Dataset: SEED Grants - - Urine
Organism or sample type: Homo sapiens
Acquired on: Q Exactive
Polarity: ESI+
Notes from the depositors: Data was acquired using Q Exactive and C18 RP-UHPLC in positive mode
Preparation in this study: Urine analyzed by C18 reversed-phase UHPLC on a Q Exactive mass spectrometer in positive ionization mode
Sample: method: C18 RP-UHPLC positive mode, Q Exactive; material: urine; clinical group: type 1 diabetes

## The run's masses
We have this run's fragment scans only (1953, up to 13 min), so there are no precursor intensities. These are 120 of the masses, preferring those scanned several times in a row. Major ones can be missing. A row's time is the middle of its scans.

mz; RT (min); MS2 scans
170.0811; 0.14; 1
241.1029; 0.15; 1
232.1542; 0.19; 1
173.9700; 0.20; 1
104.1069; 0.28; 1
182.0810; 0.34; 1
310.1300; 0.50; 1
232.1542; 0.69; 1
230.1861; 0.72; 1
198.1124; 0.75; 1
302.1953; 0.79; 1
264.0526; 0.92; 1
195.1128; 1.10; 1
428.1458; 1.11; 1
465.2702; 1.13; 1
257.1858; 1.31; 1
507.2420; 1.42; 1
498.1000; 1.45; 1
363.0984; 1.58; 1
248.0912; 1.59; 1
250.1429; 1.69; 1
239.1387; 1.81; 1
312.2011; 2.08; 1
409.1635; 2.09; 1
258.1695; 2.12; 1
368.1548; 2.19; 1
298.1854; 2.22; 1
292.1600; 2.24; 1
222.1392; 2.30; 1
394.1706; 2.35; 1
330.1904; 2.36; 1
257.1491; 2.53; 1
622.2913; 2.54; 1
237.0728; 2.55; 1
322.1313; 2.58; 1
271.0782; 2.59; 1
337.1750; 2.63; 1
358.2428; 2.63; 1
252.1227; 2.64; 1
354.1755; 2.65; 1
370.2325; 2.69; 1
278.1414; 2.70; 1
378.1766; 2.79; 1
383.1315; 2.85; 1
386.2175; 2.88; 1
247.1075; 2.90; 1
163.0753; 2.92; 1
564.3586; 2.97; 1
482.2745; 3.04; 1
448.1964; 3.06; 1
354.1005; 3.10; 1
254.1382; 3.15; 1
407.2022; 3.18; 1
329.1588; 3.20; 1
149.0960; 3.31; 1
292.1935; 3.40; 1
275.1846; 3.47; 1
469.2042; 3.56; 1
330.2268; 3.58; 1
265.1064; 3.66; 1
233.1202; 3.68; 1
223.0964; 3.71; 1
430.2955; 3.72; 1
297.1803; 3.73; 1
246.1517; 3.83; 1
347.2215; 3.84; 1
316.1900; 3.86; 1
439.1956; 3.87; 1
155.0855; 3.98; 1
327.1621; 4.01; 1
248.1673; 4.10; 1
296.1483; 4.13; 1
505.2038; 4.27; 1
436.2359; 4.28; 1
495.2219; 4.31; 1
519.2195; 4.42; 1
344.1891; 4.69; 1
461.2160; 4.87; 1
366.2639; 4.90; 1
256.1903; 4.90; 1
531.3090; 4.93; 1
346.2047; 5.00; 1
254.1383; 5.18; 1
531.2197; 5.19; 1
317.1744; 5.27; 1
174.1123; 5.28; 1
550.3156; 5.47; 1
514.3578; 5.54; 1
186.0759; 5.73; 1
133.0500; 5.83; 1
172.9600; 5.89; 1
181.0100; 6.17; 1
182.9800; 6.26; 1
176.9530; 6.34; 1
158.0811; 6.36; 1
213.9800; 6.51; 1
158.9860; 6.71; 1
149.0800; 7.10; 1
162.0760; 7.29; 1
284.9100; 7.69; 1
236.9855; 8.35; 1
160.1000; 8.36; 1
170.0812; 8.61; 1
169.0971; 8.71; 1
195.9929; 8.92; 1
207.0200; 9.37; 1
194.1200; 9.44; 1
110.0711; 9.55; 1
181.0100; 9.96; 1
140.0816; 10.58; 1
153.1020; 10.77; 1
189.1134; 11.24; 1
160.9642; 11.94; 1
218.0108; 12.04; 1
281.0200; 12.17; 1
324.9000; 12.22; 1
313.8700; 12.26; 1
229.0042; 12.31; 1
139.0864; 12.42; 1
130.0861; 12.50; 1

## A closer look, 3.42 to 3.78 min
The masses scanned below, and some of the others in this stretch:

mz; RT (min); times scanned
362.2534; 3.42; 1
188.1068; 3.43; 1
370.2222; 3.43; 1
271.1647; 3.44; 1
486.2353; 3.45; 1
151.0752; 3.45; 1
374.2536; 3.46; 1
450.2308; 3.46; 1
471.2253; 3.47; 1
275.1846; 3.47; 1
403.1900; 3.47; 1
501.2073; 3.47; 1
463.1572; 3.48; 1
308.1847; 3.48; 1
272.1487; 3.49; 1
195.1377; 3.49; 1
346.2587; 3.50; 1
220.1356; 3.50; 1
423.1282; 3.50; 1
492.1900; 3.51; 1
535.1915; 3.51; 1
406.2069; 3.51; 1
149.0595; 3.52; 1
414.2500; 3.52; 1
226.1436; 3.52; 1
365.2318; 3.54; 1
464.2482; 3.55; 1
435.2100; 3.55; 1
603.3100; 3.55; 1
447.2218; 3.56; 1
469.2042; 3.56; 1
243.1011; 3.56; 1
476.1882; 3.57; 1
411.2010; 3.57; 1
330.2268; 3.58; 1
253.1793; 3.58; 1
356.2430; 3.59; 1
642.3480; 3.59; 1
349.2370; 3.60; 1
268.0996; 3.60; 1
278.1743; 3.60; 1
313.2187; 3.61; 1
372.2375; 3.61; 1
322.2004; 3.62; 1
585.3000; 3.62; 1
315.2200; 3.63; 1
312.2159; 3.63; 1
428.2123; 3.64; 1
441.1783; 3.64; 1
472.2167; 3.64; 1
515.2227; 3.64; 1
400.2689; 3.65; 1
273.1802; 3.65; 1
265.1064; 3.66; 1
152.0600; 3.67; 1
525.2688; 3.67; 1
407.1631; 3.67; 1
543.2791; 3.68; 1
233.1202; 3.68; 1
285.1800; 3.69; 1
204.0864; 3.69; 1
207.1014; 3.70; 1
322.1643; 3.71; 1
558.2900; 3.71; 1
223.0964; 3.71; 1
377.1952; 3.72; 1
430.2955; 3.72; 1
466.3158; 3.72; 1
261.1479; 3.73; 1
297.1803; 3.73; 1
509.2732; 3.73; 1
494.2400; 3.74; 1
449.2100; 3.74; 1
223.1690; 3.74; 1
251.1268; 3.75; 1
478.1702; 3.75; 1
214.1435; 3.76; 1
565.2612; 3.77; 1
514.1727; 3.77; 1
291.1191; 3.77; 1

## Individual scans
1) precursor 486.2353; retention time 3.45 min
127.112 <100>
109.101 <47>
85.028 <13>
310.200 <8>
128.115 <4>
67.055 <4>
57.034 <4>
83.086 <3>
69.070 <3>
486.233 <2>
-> Tentative composition C23H36NO10+. This scan alone may not settle the call.
Fragment ions:
- 57.034 C3H5O+
- 67.055 C5H7+
- 85.028 C4H5O2+
- 109.101 C8H13+
- 127.112 C8H15O+
- 310.200 C17H28NO4+
- 486.233 C23H36NO10+ (precursor)

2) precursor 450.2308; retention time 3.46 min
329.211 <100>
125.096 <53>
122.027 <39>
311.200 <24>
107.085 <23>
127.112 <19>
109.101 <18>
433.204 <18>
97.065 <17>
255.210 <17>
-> Tentative composition C24H36NO5S+.
Fragment ions:
- 97.065 C6H9O+
- 107.085 C8H11+
- 109.101 C8H13+
- 122.027 C3H8NO2S+
- 125.096 C8H13O+
- 127.112 C8H15O+
- 255.210 C19H27+
- 311.200 C21H27O2+
- 329.211 C21H29O3+
- 433.204 C24H33O5S+ loss of NH3

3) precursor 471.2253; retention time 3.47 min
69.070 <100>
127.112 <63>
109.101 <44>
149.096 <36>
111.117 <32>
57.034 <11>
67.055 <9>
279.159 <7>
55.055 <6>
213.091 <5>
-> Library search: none. No confident formula. Fragments with one fitting formula: 149.096 C10H13O+, 127.112 C8H15O+, 111.117 C8H15+, 109.101 C8H13+, 69.070 C5H9+, 67.055 C5H7+, 57.034 C3H5O+, 55.055 C4H7+.

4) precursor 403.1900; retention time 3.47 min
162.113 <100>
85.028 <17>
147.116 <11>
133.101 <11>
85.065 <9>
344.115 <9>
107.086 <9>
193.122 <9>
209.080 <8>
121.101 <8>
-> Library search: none. Tentative formulas, best first: C18H31N2O6S+ 0.18. Fragments with one fitting formula: 162.113 C7H16NO3+, 147.116 C11H15+, 133.101 C10H13+, 121.101 C9H13+, 107.086 C8H11+, 85.028 C4H5O2+.

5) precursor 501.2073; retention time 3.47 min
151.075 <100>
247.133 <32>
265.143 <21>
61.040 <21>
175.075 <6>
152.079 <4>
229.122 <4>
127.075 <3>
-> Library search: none. Tentative formulas, best first: C22H33N2O11+ 0.56. Under C22H33N2O11+: fragments: 265.143 C15H21O4+, 247.133 C15H19O3+, 175.075 C11H11O2+, 151.075 C9H11O2+.

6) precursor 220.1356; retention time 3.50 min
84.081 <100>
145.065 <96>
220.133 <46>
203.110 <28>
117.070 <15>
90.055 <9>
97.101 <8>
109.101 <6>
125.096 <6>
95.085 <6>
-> Tentative composition C10H22NO2S+. This spectrum alone may not be enough to confirm it.
Fragment ions:
- 84.081 C5H10N+
- 90.055 C3H8NO2+
- 95.085 C7H11+
- 97.101 C7H13+
- 109.101 C8H13+
- 117.070 C9H9+
- 125.096 C8H13O+
- 203.110 C10H19O2S+ loss of NH3

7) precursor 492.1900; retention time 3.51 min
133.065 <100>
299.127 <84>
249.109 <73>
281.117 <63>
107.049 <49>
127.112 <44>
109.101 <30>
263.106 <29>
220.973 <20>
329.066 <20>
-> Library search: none. No confident formula. Fragments with one fitting formula: 127.112 C8H15O+, 109.101 C8H13+, 107.049 C7H7O+.

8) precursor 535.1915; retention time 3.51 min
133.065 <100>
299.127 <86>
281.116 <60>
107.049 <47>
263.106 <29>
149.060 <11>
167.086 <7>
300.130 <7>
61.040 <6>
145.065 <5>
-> Tentative composition C26H35N2O6S2+. Another ion of the same compound would help confirm this.
Fragment ions:
- 107.049 C7H7O+
- 133.065 C9H9O+
- 145.065 C10H9O+
- 149.060 C9H9O2+

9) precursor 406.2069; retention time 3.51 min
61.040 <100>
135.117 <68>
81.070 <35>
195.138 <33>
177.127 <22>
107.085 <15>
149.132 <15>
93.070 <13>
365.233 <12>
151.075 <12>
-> Ion C18H32NO9+, likely [M+NH4]+ of C18H28O9; structure open.
Fragment ions:
- 81.070 C6H9+
- 93.070 C7H9+
- 107.085 C8H11+
- 135.117 C10H15+
- 149.132 C11H17+
- 151.075 C9H11O2+
- 177.127 C12H17O+
- 195.138 C12H19O2+

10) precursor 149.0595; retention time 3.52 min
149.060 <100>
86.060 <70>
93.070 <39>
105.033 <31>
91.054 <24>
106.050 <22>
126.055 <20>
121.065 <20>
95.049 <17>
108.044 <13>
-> Ion formula C9H9O2+; adduct and structure open. May be an in-source fragment.

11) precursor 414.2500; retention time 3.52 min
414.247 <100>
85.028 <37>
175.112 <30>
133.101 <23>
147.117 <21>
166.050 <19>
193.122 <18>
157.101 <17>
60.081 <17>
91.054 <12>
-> Ion C21H36NO7+, likely [M+H]+ of C21H35NO7; structure open.
Fragment ions:
- 60.081 C3H10N+
- 85.028 C4H5O2+
- 91.054 C7H7+
- 133.101 C10H13+
- 147.117 C11H15+
- 157.101 C12H13+
- 166.050 C8H8NO3+
- 175.112 C12H15O+
- 193.122 C12H17O2+
- 414.247 C21H36NO7+ (precursor)

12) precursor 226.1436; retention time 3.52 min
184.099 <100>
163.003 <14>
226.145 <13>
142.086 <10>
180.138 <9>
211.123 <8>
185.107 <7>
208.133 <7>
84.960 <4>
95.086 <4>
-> Ion formula C12H20NO3+; adduct and structure open. Much of the strong signal is not assigned to this ion.

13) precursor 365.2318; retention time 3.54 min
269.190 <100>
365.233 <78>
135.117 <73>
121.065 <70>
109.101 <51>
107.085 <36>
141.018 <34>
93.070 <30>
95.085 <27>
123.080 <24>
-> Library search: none. No confident formula. Fragments with one fitting formula: 135.117 C10H15+, 123.080 C8H11O+, 121.065 C8H9O+, 109.101 C8H13+, 107.085 C8H11+, 95.085 C7H11+, 93.070 C7H9+.

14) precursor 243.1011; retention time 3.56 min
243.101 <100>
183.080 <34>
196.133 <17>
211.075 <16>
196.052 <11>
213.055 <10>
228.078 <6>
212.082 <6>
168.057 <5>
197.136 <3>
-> Ion C15H15O3+, likely [M+H]+ of C15H14O3; structure open.
Fragment ions:
- 168.057 C12H8O+•
- 183.080 C13H11O+ loss of C2H4O2
- 196.052 C13H8O2+•
- 211.075 C14H11O2+ loss of CH4O
- 212.082 C14H12O2+•
- 213.055 C13H9O3+ loss of C2H6
- 228.078 C14H12O3+•
- 243.101 C15H15O3+ (precursor)

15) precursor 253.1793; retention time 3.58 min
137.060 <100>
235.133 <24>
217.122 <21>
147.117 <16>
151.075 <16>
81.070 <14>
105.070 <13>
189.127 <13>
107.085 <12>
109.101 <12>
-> Ion C15H25O3+, likely [M+H]+ of C15H24O3; structure open.
Fragment ions:
- 81.070 C6H9+
- 105.070 C8H9+
- 107.085 C8H11+
- 109.101 C8H13+
- 137.060 C8H9O2+
- 147.117 C11H15+
- 151.075 C9H11O2+
- 189.127 C13H17O+

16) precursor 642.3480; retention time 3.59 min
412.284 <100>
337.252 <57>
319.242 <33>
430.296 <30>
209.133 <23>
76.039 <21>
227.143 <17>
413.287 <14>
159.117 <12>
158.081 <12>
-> [M+H]+ of C32H51NO12; a weak lead is CC(CCC(=O)NCC(=O)O)C1CCC2C3C(O)CC4CC(OC5OC(C(=O)O)C(O)C(O)C5O)CCC4(C)C3CC(O)C12C or something close to it. Class: Steroids and steroid derivatives.
Fragment ions:
- 76.039 C2H6NO2+
- 158.081 C7H12NO3+
- 159.117 C12H15+
- 209.133 C16H17+
- 227.143 C16H19O+
- 319.242 C24H31+
- 337.252 C24H33O+
- 412.284 C26H38NO3+
- 430.296 C26H40NO4+
Chance of each structure for C32H51NO12 [M+H]+:
- CC(CCC(=O)NCC(=O)O)C1CCC2C3C(O)CC4CC(OC5OC(C(=O)O)C(O)C(O)C5O)CCC4(C)C3CC(O)C12C 0.19
- CC(CCC(=O)NCC(=O)O)C1CCC2C3CCC4CC(OC5OC(C(=O)O)C(O)C(O)C5O)CC(O)C4(C)C3CC(O)C12C 0.04
- CC(CCC(=O)NCC(=O)O)C1CCC2C3C(O)CC4CC(O)CCC4(C)C3CC(OC3OC(C(=O)O)C(O)C(O)C3O)C12C (in silico) 0.03
- not listed 0.74

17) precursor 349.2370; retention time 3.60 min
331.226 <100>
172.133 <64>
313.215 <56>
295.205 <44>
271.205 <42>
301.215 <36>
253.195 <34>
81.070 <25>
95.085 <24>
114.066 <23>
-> [M+H]+ of C21H32O4; best candidate, uncertain: Alfadolone, CC12CC(=O)C3C(CCC4CC(O)CCC43C)C1CCC2C(=O)CO. Class: Steroids and steroid derivatives.
Fragment ions:
- 81.070 C6H9+
- 95.085 C7H11+
- 253.195 C19H25+
- 271.205 C19H27O+ loss of C2H6O3
- 295.205 C21H27O+ loss of 3 H2O
- 301.215 C20H29O2+ loss of CH4O2
- 313.215 C21H29O2+ loss of 2 H2O
- 331.226 C21H31O3+ loss of H2O
Chance of each structure for C21H32O4 [M+H]+:
- Alfadolone, CC12CC(=O)C3C(CCC4CC(O)CCC43C)C1CCC2C(=O)CO 0.52
- CC(=O)C1(O)CCC2C3CCC4CC(O)CCC4(C)C3C(=O)CC21C 0.19
- CC12CCC3C(CCC4=CC(=O)CC(O)C43C)C1CCC2C(O)CO 0.05
- CC(=O)C1CCC2C3CCC4CC(O)C(O)CC4(C)C3C(=O)CC12C 0.03
- not listed 0.21

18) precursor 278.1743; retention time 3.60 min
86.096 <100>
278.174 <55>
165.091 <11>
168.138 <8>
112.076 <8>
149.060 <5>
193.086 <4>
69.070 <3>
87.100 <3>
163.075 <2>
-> Likely O=C(CCCCc1ccc(O)c(O)c1)N1CCCCC1 (C16H23NO3, [M+H]+). Class: Piperidines.
Fragment ions:
- 86.096 C5H12N+
- 112.076 C6H10NO+
- 149.060 C9H9O2+
- 165.091 C10H13O2+
- 168.138 C10H18NO+
- 278.174 C16H24NO3+ (precursor)
Chance of each structure for C16H23NO3 [M+H]+:
- O=C(CCCCc1ccc(O)c(O)c1)N1CCCCC1 0.79
- not listed 0.21

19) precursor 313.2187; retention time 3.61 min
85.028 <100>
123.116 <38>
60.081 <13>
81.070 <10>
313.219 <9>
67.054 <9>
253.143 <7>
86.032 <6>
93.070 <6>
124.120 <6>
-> Tentative composition C17H30NO4+. The selected precursor is its M+1 isotope peak.

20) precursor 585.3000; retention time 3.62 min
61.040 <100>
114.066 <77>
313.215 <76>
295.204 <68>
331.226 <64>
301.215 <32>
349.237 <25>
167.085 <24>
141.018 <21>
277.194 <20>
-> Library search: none. No confident formula. Fragments with one fitting formula: 114.066 C4H8N3O+.

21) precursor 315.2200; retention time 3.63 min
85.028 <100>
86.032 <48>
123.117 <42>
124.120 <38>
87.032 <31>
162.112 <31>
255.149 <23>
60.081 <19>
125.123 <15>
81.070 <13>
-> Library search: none. No confident formula. Fragments with one fitting formula: 123.117 C9H15+, 85.028 C4H5O2+, 81.070 C6H9+, 60.081 C3H10N+. Commonly read as 85.028 (the acylcarnitine marker), though other structures fit.

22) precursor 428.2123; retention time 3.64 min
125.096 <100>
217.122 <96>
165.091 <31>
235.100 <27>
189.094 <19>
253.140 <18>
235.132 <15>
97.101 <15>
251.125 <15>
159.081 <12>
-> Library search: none. No confident formula. Fragments with one fitting formula: 125.096 C8H13O+, 97.101 C7H13+.

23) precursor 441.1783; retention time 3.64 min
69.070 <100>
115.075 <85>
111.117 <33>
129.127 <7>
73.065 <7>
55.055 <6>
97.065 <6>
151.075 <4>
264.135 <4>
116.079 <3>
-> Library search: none. Tentative formulas, best first: C21H30ClN2O6+ 0.10. Fragments with one fitting formula: 129.127 C8H17O+, 115.075 C6H11O2+, 111.117 C8H15+, 97.065 C6H9O+, 73.065 C4H9O+, 69.070 C5H9+, 55.055 C4H7+.

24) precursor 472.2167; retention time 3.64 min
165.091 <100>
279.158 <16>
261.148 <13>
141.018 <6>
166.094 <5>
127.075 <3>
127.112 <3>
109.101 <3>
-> [M+NH4]+ of C22H30O10; probably alpha-CEHC glucuronide, Cc1c(C)c2c(c(C)c1OC1OC(C(=O)O)C(O)C(O)C1O)CCC(C)(CCC(=O)O)O2 or a near isomer. Class: Organooxygen compounds.
Fragment ions:
- 141.018 C6H5O4+
- 165.091 C10H13O2+
- 261.148 C16H21O3+
- 279.158 C16H23O4+
Chance of each structure for C22H30O10 [M+NH4]+:
- alpha-CEHC glucuronide, Cc1c(C)c2c(c(C)c1OC1OC(C(=O)O)C(O)C(O)C1O)CCC(C)(CCC(=O)O)O2 0.36
- not listed 0.64

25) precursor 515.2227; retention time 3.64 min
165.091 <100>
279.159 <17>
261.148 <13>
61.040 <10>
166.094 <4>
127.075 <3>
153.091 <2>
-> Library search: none. Tentative formulas, best first: C23H35N2O11+ 0.57. Under C23H35N2O11+: fragment formulas: 279.159 C16H23O4+, 261.148 C16H21O3+, 165.091 C10H13O2+.

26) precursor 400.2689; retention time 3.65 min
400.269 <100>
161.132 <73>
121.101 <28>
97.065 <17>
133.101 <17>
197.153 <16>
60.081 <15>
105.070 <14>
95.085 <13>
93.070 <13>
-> A weak lead: CAR 14:2;O2, C21H37NO6, [M+H]+.
Fragment ions:
- 60.081 C3H10N+
- 93.070 C7H9+
- 95.085 C7H11+
- 97.065 C6H9O+
- 105.070 C8H9+
- 121.101 C9H13+
- 133.101 C10H13+
- 161.132 C12H17+
- 197.153 C12H21O2+
- 400.269 C21H38NO6+ (precursor)

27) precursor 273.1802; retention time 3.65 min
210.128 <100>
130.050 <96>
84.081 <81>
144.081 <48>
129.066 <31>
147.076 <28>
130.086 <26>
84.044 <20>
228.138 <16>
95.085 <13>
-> Ion formula C13H25N2O4+; adduct and structure open. Class: Carboxylic acids and derivatives.
Fragment ions:
- 84.044 C4H6NO+
- 84.081 C5H10N+
- 95.085 C7H11+
- 129.066 C5H9N2O2+
- 130.050 C5H8NO3+
- 130.086 C6H12NO2+
- 144.081 C10H10N+
- 147.076 C5H11N2O3+

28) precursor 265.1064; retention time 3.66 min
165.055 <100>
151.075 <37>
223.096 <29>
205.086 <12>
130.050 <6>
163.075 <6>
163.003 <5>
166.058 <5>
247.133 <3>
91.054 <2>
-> Ion C14H17O5+, likely [M+H]+ of C14H16O5; structure open.
Fragment ions:
- 151.075 C9H11O2+
- 163.075 C10H11O2+
- 165.055 C9H9O3+
- 205.086 C12H13O3+ loss of C2H4O2
- 223.096 C12H15O4+ loss of C2H2O

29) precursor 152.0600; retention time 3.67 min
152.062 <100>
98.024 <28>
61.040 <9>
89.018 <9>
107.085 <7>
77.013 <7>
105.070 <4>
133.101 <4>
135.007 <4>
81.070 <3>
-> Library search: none. No confident formula.

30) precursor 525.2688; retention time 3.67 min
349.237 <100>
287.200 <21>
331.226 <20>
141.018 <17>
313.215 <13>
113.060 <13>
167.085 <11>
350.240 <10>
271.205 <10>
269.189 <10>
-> [M+H]+ of C27H40O10; a weak lead is CC12CC(=O)C3C(CCC4CC(O)CCC43C)C1CCC2C(=O)COC1OC(C(=O)O)C(O)C(O)C1O or something close to it. Class: Steroids and steroid derivatives.
Fragment ions:
- 113.060 C6H9O2+
- 141.018 C6H5O4+
- 167.085 C13H11+
- 269.189 C19H25O+
- 271.205 C19H27O+
- 287.200 C19H27O2+
- 313.215 C21H29O2+
- 331.226 C21H31O3+
- 349.237 C21H33O4+
Chance of each structure for C27H40O10 [M+H]+:
- CC12CC(=O)C3C(CCC4CC(O)CCC43C)C1CCC2C(=O)COC1OC(C(=O)O)C(O)C(O)C1O 0.28
- not listed 0.72

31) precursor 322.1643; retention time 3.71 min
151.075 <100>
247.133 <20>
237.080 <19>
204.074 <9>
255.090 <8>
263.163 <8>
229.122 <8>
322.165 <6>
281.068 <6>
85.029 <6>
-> Ion formula C17H24NO5+; adduct and structure open. Class: Carboxylic acids and derivatives.
Fragment ions:
- 85.029 C4H5O2+
- 151.075 C9H11O2+
- 229.122 C15H17O2+ loss of C2H7NO3
- 247.133 C15H19O3+ loss of C2H5NO2
- 263.163 C16H23O3+ loss of CHNO2
- 322.165 C17H24NO5+ (precursor)

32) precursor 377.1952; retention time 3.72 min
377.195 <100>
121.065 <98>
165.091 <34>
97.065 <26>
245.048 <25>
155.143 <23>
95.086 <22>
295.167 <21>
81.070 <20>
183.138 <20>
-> Ion formula C21H29O6+; adduct and structure open. Class: Steroids and steroid derivatives.
Fragment ions:
- 81.070 C6H9+
- 95.086 C7H11+
- 97.065 C6H9O+
- 121.065 C8H9O+
- 155.143 C10H19O+
- 165.091 C10H13O2+
- 183.138 C11H19O2+
- 377.195 C21H29O6+ (precursor)

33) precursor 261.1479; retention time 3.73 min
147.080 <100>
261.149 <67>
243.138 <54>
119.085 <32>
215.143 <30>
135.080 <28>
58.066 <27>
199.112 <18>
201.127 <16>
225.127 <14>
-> Ion C16H21O3+, likely [M+H]+ of C16H20O3; structure open.
Fragment ions:
- 119.085 C9H11+
- 135.080 C9H11O+
- 147.080 C10H11O+
- 199.112 C14H15O+ loss of C2H6O2
- 201.127 C14H17O+ loss of C2H4O2
- 215.143 C15H19O+ loss of CH2O2
- 225.127 C16H17O+ loss of 2 H2O
- 243.138 C16H19O2+ loss of H2O
- 261.149 C16H21O3+ (precursor)
Chance of each structure:
- CC(O)C=CC1C=CC(=O)C1=CCCCCCC(=O)O as [M+H-H2O]+ 0.07
- CC=CCC1C=CC(=O)C1=CCC1CCCC(=O)O1 as [M+H]+ 0.05
- not listed 0.88

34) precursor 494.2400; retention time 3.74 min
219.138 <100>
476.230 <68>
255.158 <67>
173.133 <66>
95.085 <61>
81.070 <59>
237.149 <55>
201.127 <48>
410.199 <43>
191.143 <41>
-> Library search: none. Tentative formulas, best first: C25H36NO9+ 0.60; C22H40NO9S+ 0.30. Under C25H36NO9+: fragments: 476.230 C25H34NO8+, 255.158 C14H23O4+, 237.149 C14H21O3+, 219.138 C14H19O2+, 201.127 C14H17O+, 191.143 C13H19O+, 173.133 C13H17+, 95.085 C7H11+, 81.070 C6H9+. Neutral losses: H2O to 476.230.

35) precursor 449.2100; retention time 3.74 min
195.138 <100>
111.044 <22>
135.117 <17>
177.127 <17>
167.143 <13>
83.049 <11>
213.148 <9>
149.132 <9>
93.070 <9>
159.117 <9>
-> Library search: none. Tentative formulas, best first: C23H33N2O5S+ 0.64. Top candidate: [M+H]+ of C23H32N2O5S. Under C23H33N2O5S+: fragments: 213.148 C12H21O3+, 195.138 C12H19O2+, 177.127 C12H17O+, 167.143 C11H19O+, 159.117 C12H15+, 149.132 C11H17+, 135.117 C10H15+, 111.044 C6H7O2+, 93.070 C7H9+, 83.049 C5H7O+.

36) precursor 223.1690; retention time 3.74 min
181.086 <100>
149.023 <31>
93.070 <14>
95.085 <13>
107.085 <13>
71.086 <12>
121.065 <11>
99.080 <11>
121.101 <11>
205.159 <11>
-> Ion formula C14H23O2+; adduct and structure open. Much of the strong signal is not assigned to this ion.

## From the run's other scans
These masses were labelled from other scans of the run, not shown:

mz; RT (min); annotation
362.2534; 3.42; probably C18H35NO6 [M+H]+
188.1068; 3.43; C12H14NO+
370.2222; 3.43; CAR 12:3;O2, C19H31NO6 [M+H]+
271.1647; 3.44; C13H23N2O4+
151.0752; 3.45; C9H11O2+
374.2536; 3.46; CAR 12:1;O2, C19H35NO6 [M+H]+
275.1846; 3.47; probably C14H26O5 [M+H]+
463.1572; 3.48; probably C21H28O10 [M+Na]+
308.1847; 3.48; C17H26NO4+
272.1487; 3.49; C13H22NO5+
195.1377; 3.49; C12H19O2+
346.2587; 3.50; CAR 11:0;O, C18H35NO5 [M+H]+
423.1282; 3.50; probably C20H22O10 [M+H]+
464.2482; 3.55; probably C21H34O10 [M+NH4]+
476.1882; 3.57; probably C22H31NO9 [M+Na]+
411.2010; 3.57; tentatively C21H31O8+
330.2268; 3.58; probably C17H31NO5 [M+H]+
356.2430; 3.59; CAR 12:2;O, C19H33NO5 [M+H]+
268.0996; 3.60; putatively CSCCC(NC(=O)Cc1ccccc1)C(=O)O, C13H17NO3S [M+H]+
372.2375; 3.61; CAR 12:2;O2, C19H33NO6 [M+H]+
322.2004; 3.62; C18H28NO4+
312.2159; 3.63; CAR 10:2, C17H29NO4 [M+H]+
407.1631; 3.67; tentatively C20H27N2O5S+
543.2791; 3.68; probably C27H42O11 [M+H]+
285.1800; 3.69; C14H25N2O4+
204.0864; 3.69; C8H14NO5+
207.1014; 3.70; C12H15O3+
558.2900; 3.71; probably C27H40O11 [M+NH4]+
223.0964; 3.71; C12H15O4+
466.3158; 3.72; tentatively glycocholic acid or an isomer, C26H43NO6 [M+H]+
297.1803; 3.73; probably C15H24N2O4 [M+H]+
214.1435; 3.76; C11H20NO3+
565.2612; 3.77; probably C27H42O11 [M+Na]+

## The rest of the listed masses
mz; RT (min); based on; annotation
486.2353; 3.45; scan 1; tentatively C23H36NO10+
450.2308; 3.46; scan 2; tentatively C24H36NO5S+
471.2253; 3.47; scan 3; not assigned
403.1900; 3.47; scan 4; not assigned
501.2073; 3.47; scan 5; not assigned
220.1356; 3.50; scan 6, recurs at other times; tentatively C10H22NO2S+ (perhaps background, or a peak's tail)
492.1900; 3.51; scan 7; not assigned
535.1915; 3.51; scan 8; tentatively C26H35N2O6S2+
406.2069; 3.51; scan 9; probably C18H28O9 [M+NH4]+
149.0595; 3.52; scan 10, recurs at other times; probably C9H9O2+ (perhaps background, or a peak's tail)
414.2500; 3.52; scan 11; probably C21H35NO7 [M+H]+
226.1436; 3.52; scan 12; probably C12H20NO3+ (the spectrum may be mixed)
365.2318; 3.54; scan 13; not assigned
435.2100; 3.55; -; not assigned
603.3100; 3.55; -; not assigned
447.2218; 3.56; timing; probably [M+H]+ of the molecule that gives 464.2482 (C21H34O10)
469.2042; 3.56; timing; probably [M+Na]+ of the molecule that gives 464.2482 (C21H34O10)
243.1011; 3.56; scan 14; probably C15H14O3 [M+H]+
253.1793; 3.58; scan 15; probably C15H24O3 [M+H]+
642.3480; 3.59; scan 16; tentatively CC(CCC(=O)NCC(=O)O)C1CCC2C3C(O)CC4CC(OC5OC(C(=O)O)C(O)C(O)C5O)CCC4(C)C3CC(O)C12C or an isomer, C32H51NO12 [M+H]+
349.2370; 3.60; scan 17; tentatively Alfadolone, C21H32O4 [M+H]+
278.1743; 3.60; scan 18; likely O=C(CCCCc1ccc(O)c(O)c1)N1CCCCC1, C16H23NO3 [M+H]+
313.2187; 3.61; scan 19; perhaps an isotope peak of C17H30NO4+
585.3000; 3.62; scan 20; not assigned
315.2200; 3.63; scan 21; not assigned
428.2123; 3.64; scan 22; not assigned
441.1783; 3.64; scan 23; not assigned
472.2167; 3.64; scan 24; likely alpha-CEHC glucuronide or an isomer, C22H30O10 [M+NH4]+
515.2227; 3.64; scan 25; not assigned
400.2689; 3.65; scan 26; tentatively CAR 14:2;O2, C21H37NO6 [M+H]+
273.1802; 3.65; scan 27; C13H25N2O4+
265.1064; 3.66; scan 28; probably C14H16O5 [M+H]+
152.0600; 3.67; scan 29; not assigned
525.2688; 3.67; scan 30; tentatively CC12CC(=O)C3C(CCC4CC(O)CCC43C)C1CCC2C(=O)COC1OC(C(=O)O)C(O)C(O)C1O or an isomer, C27H40O10 [M+H]+
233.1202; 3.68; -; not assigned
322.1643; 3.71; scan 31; C17H24NO5+
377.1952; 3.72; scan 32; C21H29O6+
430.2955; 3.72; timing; probably [M+H-2H2O]+ of the molecule that gives 466.3158 (tentatively glycocholic acid or an isomer)
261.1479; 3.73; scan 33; probably C16H20O3 [M+H]+
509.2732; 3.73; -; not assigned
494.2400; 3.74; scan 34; not assigned
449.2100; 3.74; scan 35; not assigned
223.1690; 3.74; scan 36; probably C14H23O2+ (the spectrum may be mixed)
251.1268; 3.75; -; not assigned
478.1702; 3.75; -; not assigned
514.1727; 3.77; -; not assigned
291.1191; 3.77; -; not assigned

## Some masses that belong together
- At 3.55 min, 3 masses probably come from one molecule, C21H34O10: 464.2482 [M+NH4]+, 447.2218 [M+H]+ and 469.2042 [M+Na]+.
- At 3.72 min, 2 masses probably come from one molecule, tentatively glycocholic acid or an isomer (C26H43NO6): 466.3158 [M+H]+ and 430.2955 [M+H-2H2O]+.